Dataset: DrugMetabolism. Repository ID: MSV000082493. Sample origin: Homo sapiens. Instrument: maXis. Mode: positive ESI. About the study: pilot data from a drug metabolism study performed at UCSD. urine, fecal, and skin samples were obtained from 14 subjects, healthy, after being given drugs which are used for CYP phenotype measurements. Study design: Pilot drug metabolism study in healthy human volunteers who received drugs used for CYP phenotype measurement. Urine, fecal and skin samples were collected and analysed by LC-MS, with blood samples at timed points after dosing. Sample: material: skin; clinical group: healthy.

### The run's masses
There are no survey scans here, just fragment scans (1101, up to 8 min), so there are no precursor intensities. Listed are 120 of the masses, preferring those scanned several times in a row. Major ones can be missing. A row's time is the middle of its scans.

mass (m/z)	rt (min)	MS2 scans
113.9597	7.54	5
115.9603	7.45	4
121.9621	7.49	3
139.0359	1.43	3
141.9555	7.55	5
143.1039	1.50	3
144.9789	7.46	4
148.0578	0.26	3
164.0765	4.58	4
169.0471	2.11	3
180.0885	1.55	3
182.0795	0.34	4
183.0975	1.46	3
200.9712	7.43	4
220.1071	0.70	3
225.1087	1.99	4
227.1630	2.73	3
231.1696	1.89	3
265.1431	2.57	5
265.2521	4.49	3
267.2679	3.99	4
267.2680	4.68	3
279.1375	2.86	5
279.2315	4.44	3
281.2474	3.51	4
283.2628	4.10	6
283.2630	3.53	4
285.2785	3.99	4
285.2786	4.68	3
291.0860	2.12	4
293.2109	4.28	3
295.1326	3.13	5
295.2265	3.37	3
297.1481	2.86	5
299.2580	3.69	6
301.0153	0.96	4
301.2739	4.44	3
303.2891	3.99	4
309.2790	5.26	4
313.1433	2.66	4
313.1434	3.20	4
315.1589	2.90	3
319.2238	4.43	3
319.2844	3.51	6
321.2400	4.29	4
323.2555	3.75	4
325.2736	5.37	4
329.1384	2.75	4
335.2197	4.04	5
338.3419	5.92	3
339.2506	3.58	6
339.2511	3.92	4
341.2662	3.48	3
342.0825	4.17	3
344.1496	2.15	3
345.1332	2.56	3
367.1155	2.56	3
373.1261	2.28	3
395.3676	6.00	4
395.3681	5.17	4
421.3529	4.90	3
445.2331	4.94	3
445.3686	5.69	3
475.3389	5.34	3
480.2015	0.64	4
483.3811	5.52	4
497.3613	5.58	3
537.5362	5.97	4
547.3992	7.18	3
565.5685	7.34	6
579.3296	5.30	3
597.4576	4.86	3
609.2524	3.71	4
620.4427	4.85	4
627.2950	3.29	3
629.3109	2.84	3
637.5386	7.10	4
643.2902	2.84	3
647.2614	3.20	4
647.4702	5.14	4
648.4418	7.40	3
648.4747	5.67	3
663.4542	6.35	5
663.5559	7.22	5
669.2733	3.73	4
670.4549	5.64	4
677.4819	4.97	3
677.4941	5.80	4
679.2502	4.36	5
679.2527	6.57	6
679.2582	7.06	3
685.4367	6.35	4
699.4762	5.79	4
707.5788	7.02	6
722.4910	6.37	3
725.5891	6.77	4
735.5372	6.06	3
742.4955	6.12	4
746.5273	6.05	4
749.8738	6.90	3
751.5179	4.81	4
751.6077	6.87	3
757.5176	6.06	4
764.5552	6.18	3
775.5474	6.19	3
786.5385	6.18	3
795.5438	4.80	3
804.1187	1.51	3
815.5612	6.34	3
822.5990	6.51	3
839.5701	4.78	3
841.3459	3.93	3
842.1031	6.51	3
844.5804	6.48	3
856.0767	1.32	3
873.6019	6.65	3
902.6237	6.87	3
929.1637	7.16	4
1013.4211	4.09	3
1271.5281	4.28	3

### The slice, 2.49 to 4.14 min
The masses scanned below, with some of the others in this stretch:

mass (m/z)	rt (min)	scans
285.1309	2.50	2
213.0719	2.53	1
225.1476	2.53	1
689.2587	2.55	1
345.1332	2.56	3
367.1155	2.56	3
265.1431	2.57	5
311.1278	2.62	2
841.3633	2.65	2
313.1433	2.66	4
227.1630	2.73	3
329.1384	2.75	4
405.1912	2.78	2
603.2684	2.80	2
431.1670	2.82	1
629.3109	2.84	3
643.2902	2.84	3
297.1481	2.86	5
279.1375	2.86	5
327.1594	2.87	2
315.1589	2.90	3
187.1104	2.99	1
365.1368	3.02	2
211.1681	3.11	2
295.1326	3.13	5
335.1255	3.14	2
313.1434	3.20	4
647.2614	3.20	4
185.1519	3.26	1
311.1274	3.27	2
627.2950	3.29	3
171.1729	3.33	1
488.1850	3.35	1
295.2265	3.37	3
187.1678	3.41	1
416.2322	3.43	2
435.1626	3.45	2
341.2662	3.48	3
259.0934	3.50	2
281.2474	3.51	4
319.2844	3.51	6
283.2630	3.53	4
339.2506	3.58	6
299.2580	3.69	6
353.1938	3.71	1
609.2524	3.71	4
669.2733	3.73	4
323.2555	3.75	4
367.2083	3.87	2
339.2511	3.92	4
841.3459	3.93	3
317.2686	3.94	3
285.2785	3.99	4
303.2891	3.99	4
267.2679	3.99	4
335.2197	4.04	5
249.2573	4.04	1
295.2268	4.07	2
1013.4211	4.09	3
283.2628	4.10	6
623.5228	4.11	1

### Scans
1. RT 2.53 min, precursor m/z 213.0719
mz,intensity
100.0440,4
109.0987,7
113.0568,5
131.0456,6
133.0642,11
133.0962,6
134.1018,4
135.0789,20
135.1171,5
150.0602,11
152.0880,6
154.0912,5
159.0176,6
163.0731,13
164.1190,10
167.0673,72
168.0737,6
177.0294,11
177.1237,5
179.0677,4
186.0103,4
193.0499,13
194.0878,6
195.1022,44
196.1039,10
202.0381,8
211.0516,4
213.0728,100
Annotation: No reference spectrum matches. No confident formula. Losses from the precursor: CH2O2 to 167.0673.

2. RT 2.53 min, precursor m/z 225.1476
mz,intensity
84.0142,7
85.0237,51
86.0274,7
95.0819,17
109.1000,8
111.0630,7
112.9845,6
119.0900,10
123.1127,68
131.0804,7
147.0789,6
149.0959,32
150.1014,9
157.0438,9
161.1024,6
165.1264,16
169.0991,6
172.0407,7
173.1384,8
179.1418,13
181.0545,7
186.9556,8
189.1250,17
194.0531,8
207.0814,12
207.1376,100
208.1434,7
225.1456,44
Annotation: Composition C13H21O3+; not identified further.
Annotated peaks: 109.1000 C8H13+ loss of C5H8O3; 147.0789 C10H11O+; 149.0959 C10H13O+ loss of C3H8O2; 165.1264 C11H17O+ loss of C2H4O2; 179.1418 C12H19O+ loss of CH2O2; 189.1250 C13H17O+ loss of 2 H2O; 207.1376 C13H19O2+ loss of H2O; 225.1456 C13H21O3+ precursor

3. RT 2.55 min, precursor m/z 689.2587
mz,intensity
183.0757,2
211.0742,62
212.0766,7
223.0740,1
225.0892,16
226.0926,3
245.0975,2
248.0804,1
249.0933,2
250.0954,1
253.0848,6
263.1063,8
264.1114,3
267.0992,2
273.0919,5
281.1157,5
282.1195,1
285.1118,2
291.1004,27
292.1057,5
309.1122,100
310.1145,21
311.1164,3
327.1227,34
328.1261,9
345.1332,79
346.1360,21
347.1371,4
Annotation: Composition C38H41O12+; not identified further.
Annotated peaks: 211.0742 C14H11O2+; 225.0892 C15H13O2+; 253.0848 C16H13O3+; 263.1063 C18H15O2+; 273.0919 C19H13O2+; 281.1157 C18H17O3+; 291.1004 C19H15O3+; 309.1122 C19H17O4+; 327.1227 C19H19O5+; 345.1332 C19H21O6+

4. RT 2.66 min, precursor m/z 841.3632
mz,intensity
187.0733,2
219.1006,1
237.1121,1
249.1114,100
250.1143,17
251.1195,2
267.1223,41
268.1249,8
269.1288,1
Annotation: Composition C44H57O16+; not identified further.
Annotated peaks: 249.1114 C14H17O4+; 267.1223 C14H19O5+

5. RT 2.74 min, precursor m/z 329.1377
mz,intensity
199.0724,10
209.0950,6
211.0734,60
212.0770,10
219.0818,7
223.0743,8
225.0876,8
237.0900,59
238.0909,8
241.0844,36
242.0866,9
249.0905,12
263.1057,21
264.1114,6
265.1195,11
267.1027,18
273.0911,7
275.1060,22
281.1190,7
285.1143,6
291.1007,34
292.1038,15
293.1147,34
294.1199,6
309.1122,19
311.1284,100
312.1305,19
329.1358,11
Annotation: Composition C19H21O5+; not identified further.
Annotated peaks: 199.0724 C13H11O2+ loss of C6H10O3; 209.0950 C15H13O+ loss of C4H8O4; 211.0734 C14H11O2+ loss of C5H10O3; 219.0818 C16H11O+; 223.0743 C15H11O2+ loss of C4H10O3; 225.0876 C15H13O2+ loss of C4H8O3; 237.0900 C16H13O2+ loss of C3H8O3; 241.0844 C15H13O3+ loss of C4H8O2; 249.0905 C17H13O2+; 263.1057 C18H15O2+; 265.1195 C18H17O2+ loss of CH2O2 + H2O; 267.1027 C17H15O3+ loss of C2H6O2; 275.1060 C19H15O2+ loss of 3 H2O; 293.1147 C19H17O3+ loss of 2 H2O; 311.1284 C19H19O4+ loss of H2O; 329.1358 C19H21O5+ precursor

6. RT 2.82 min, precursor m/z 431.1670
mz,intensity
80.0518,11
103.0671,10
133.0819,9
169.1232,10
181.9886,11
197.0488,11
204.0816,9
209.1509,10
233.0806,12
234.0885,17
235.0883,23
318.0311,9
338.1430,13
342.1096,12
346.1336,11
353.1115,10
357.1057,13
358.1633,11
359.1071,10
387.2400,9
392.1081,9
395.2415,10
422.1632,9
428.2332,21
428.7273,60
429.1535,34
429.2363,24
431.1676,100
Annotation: Best ion formula, uncertain: C21H28NaO8+.

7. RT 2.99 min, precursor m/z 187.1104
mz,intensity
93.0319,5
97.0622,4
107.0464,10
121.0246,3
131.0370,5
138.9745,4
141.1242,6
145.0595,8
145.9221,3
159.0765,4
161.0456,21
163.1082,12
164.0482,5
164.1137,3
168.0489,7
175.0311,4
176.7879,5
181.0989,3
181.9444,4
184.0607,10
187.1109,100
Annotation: Best ion formula, uncertain: C13H15O+. May be an in-source fragment.

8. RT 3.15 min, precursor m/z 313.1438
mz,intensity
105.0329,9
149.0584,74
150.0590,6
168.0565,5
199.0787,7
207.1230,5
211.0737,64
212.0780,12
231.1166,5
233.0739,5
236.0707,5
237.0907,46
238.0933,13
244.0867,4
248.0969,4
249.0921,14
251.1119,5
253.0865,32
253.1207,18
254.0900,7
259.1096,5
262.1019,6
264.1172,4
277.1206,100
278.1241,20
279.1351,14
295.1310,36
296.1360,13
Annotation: C19H21O4+; most likely C19H20O4 as [M+H]+. No structure assigned.
Annotated peaks: 105.0329 C7H5O+; 149.0584 C9H9O2+ loss of C10H12O2; 211.0737 C14H11O2+ loss of C5H10O2; 231.1166 C18H15+; 237.0907 C16H13O2+ loss of C3H8O2; 249.0921 C17H13O2+; 253.0865 C16H13O3+ loss of C3H8O; 253.1207 C17H17O2+ loss of C2H4O2; 259.1096 C19H15O+ loss of 3 H2O; 277.1206 C19H17O2+ loss of 2 H2O; 295.1310 C19H19O3+ loss of H2O

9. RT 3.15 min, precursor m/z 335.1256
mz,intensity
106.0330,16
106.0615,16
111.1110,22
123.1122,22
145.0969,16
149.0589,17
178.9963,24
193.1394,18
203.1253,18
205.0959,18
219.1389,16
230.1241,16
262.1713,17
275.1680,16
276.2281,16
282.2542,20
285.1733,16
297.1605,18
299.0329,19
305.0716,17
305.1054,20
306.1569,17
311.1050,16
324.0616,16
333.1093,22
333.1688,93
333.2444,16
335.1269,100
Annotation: Comes out with scan 8, and together they fit one molecule, C19H20O4, as [M+H]+ there and [M+Na]+ here. So this ion is probably C19H20NaO4+.

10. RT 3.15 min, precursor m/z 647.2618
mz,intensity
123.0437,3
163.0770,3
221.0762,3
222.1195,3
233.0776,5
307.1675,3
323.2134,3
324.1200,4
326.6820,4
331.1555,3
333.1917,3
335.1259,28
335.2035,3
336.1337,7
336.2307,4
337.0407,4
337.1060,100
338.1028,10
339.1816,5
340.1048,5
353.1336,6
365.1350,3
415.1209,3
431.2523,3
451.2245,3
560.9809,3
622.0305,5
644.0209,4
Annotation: Elutes with scan 8, and together they fit one molecule, C19H20O4, as [M+H]+ there and [2M+Na]+ here. The ion is then C38H40NaO8+.
Annotated peaks: 339.1816 C18H27O6+
Structure candidates for C19H20O4 [2M+Na]+, most likely first: O=C1CCc2ccc(O)c(c2)-c2cc(ccc2O)CCC(O)C1, p=0.12; O=C1CCCCc2ccc(O)c(c2)-c2cc(ccc2O)CC1O, p=0.04; not listed, p=0.84

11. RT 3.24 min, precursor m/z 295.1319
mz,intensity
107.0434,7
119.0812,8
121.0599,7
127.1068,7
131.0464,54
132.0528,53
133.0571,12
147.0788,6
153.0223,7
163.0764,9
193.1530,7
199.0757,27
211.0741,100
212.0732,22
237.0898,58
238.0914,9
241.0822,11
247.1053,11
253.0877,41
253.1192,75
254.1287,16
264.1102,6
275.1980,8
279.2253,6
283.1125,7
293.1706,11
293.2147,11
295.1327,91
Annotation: Elutes with scan 8, and together they fit one molecule, C19H20O4, as [M+H]+ there and [M+H-H2O]+ here. That would make the ion C19H19O3+.
Annotated peaks: 147.0788 C10H11O+ loss of C9H8O2; 163.0764 C10H11O2+ loss of C9H8O; 199.0757 C13H11O2+ loss of C6H8O; 211.0741 C14H11O2+ loss of C5H8O; 237.0898 C16H13O2+ loss of C3H6O; 253.1192 C17H17O2+ loss of C2H2O; 295.1327 C19H19O3+ precursor

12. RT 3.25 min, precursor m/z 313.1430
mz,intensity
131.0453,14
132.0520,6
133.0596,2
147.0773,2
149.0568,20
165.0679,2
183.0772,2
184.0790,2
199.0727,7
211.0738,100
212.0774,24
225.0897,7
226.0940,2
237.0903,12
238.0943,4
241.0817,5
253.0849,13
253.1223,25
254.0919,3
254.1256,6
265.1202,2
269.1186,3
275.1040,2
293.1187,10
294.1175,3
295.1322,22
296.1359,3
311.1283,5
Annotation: C19H21O4+; most likely C19H20O4 as [M+H]+. No structure assigned.
Annotated peaks: 199.0727 C13H11O2+ loss of C6H10O2; 211.0738 C14H11O2+ loss of C5H10O2; 225.0897 C15H13O2+ loss of C4H8O2; 237.0903 C16H13O2+ loss of C3H8O2; 253.0849 C16H13O3+ loss of C3H8O; 253.1223 C17H17O2+ loss of C2H4O2; 295.1322 C19H19O3+ loss of H2O

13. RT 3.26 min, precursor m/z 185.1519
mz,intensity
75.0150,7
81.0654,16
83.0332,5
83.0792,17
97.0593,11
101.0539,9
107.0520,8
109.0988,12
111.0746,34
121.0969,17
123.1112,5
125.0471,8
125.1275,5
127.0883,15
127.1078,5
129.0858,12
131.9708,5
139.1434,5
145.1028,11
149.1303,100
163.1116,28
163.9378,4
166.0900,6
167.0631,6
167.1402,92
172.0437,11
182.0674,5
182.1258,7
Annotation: C11H21O2+; most likely C11H20O2 as [M+H]+. No structure assigned.

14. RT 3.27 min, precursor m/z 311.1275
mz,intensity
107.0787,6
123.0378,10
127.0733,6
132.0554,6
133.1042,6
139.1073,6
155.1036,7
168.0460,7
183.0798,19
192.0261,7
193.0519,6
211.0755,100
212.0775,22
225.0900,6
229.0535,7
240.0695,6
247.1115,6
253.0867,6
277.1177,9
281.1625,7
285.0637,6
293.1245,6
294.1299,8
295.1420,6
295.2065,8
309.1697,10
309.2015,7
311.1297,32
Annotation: Best ion formula, uncertain: C19H19O4+.
Annotated peaks: 127.0733 C7H11O2+ loss of C12H8O2; 183.0798 C13H11O+ loss of C6H8O3; 211.0755 C14H11O2+ loss of C5H8O2; 225.0900 C15H13O2+ loss of C4H6O2; 247.1115 C18H15O+ loss of CH2O2 + H2O; 253.0867 C16H13O3+ loss of C3H6O; 311.1297 C19H19O4+ precursor

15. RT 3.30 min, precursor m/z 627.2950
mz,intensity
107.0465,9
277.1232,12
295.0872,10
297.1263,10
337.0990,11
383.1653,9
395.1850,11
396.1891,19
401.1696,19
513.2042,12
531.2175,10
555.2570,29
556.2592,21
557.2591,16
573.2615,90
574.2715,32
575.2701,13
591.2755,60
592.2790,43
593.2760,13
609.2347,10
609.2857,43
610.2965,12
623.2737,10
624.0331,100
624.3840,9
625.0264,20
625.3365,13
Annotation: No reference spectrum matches. No confident formula. Losses from the precursor: H2O to 609.2857, 2 H2O to 591.2755, 3 H2O to 573.2615.

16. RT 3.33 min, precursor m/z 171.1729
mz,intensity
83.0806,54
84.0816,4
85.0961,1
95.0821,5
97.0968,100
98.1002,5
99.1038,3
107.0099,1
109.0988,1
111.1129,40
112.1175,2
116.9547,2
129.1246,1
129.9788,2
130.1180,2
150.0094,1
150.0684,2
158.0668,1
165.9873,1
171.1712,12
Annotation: C11H23O+; most likely C11H22O as [M+H]+. No structure assigned. Some main peaks are unassigned, so the spectrum may be mixed.

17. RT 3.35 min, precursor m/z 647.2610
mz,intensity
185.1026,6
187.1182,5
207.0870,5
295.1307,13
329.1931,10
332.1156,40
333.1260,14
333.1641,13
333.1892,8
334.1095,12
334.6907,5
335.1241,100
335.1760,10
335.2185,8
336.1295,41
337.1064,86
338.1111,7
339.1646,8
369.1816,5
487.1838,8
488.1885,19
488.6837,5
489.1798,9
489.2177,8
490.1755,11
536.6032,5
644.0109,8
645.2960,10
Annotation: This mass peaks at the same time as that of scan 8, and the two masses fit one molecule, C19H20O4, as [M+H]+ there and [2M+Na]+ here. That would make the ion C38H40NaO8+.
Annotated peaks: 207.0870 C8H15O6+; 489.1798 C36H25O2+

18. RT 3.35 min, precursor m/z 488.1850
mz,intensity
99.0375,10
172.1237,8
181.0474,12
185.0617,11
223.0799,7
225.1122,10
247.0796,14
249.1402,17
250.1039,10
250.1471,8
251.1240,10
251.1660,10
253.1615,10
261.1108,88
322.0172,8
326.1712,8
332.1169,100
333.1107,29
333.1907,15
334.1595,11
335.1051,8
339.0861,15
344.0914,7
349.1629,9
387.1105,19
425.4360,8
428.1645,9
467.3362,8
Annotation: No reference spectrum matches. Tentative formulas, best first: C24H30N3O6S+, score 0.08.

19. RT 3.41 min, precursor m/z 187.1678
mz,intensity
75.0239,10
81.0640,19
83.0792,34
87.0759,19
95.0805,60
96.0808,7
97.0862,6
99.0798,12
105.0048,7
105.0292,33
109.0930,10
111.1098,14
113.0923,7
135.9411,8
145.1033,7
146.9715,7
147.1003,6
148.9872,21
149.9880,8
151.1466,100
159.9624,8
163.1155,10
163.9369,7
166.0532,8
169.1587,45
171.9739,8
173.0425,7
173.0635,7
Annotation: Best ion formula, uncertain: C11H23O2+. Some main peaks are unassigned, so the spectrum may be mixed.

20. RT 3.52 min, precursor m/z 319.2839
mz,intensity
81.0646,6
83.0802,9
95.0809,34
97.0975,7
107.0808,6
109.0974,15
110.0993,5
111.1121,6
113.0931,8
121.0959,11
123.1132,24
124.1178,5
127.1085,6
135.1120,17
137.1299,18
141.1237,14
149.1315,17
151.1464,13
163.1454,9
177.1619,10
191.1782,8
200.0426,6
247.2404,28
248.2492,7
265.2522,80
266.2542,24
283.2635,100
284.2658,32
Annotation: C18H39O4+; most likely C18H38O4 as [M+H]+. No structure assigned.
Annotated peaks: 149.1315 C11H17+; 151.1464 C11H19+; 247.2404 C18H31+; 265.2522 C18H33O+ loss of 3 H2O; 283.2635 C18H35O2+ loss of 2 H2O
Structure candidates for C18H38O4 [M+H]+, most likely first: octadecane-1,9,10,18-tetrol, OCCCCCCCCC(O)C(O)CCCCCCCCO, p=0.07; octadecane-1,1,12,18-tetrol, OCCCCCCC(O)CCCCCCCCCCC(O)O, p=0.03; OCCCCCCC(O)CCCCC(O)CCCCCCO (in silico), p=0.03; not listed, p=0.87

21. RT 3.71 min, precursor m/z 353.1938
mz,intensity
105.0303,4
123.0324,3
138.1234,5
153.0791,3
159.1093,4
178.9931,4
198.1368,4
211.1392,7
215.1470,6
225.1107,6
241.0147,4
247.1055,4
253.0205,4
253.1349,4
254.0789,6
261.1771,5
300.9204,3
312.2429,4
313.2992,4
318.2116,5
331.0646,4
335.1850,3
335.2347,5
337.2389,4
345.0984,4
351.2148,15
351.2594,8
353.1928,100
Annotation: Best ion formula, uncertain: C17H30NaO6+. This ion alone may not settle the call.

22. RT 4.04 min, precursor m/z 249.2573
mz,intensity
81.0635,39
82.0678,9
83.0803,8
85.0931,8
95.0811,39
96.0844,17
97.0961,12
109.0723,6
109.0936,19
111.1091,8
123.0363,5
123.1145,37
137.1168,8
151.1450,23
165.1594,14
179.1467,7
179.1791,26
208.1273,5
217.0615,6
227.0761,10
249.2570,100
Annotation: Composition C18H33+; not identified further. Some main peaks are unassigned, so the spectrum may be mixed.

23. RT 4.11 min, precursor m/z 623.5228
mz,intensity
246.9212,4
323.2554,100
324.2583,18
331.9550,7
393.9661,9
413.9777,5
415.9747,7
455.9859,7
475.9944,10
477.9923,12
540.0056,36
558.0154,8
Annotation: Composition C36H72NaO6+; not identified further. Likely class: Fatty Acyls.

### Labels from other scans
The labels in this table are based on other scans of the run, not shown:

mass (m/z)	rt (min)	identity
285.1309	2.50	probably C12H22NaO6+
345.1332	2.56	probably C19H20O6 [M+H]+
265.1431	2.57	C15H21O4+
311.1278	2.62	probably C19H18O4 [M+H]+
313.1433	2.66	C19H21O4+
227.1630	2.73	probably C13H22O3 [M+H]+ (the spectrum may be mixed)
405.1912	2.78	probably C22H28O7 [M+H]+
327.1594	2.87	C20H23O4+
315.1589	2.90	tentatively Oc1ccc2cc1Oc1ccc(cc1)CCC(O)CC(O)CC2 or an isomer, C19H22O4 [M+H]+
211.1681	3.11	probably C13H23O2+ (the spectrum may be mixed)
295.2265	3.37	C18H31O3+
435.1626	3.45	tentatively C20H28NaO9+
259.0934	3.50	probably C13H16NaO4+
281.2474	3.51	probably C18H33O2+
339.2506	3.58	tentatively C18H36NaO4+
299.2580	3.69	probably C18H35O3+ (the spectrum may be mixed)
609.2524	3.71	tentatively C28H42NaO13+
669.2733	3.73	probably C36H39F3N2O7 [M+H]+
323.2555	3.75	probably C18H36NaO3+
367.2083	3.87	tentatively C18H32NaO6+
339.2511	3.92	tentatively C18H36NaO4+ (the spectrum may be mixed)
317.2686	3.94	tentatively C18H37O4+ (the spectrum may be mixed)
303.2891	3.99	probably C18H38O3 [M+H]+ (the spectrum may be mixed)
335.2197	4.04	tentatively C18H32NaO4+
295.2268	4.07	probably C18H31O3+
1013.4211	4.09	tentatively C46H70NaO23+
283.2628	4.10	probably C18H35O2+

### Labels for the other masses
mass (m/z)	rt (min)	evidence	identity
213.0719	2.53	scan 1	not assigned
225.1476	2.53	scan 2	C13H21O3+
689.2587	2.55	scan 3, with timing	probably [2M+H]+ of the molecule that gives 345.1332 (C19H20O6)
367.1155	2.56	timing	probably [M+Na]+ of the molecule that gives 345.1332 (C19H20O6)
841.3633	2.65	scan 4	C44H57O16+
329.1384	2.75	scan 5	C19H21O5+
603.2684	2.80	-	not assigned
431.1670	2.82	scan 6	tentatively C21H28NaO8+
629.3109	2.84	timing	probably [2M+H]+ of the molecule that gives 315.1589 (tentatively Oc1ccc2cc1Oc1ccc(cc1)CCC(O)CC(O)CC2 or an isomer)
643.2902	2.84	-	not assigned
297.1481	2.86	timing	probably [M+H-H2O]+ of the molecule that gives 315.1589 (tentatively Oc1ccc2cc1Oc1ccc(cc1)CCC(O)CC(O)CC2 or an isomer)
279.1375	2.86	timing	probably [M+H-2H2O]+ of the molecule that gives 315.1589 (tentatively Oc1ccc2cc1Oc1ccc(cc1)CCC(O)CC(O)CC2 or an isomer)
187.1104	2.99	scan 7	tentatively C13H15O+
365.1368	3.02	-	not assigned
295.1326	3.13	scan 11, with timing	probably [M+H-H2O]+ of the molecule that gives 313.1434 (C19H20O4)
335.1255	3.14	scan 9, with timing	probably [M+Na]+ of the molecule that gives 313.1434 (C19H20O4)
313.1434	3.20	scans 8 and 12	probably C19H20O4 [M+H]+
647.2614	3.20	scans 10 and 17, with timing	probably [2M+Na]+ of the molecule that gives 313.1434 (C19H20O4)
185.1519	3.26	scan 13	probably C11H20O2 [M+H]+
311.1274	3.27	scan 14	tentatively C19H19O4+
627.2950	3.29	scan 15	not assigned
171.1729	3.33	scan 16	probably C11H22O [M+H]+ (the spectrum may be mixed)
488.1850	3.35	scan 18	not assigned
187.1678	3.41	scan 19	tentatively C11H23O2+ (the spectrum may be mixed)
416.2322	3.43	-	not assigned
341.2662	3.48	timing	probably [M+Na]+ of the molecule that gives 319.2844 (C18H38O4)
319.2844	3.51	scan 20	probably C18H38O4 [M+H]+
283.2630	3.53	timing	probably [M+H-2H2O]+ of the molecule that gives 319.2844 (C18H38O4)
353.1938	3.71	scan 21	tentatively C17H30NaO6+
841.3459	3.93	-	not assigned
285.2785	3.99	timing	probably [M+H-H2O]+ of the molecule that gives 303.2891 (C18H38O3)
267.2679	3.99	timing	probably [M+H-2H2O]+ of the molecule that gives 303.2891 (C18H38O3)
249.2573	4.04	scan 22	probably C18H33+ (the spectrum may be mixed)
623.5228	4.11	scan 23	C36H72NaO6+

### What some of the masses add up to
- At 2.56 min, 3 masses probably come from one molecule, C19H20O6: 345.1332 [M+H]+, 367.1155 [M+Na]+ and 689.2587 [2M+H]+.
- At 2.90 min, 4 masses probably come from one molecule, tentatively Oc1ccc2cc1Oc1ccc(cc1)CCC(O)CC(O)CC2 or an isomer (C19H22O4): 315.1589 [M+H]+, 297.1481 [M+H-H2O]+, 279.1375 [M+H-2H2O]+ and 629.3109 [2M+H]+.
- At 3.20 min, 4 masses probably come from one molecule, C19H20O4: 313.1434 [M+H]+, 335.1255 [M+Na]+, 295.1326 [M+H-H2O]+ and 647.2614 [2M+Na]+.
- At 3.51 min, 3 masses probably come from one molecule, C18H38O4: 319.2844 [M+H]+, 341.2662 [M+Na]+ and 283.2630 [M+H-2H2O]+.
- At 3.99 min, 3 masses probably come from one molecule, C18H38O3: 303.2891 [M+H]+, 285.2785 [M+H-H2O]+ and 267.2679 [M+H-2H2O]+.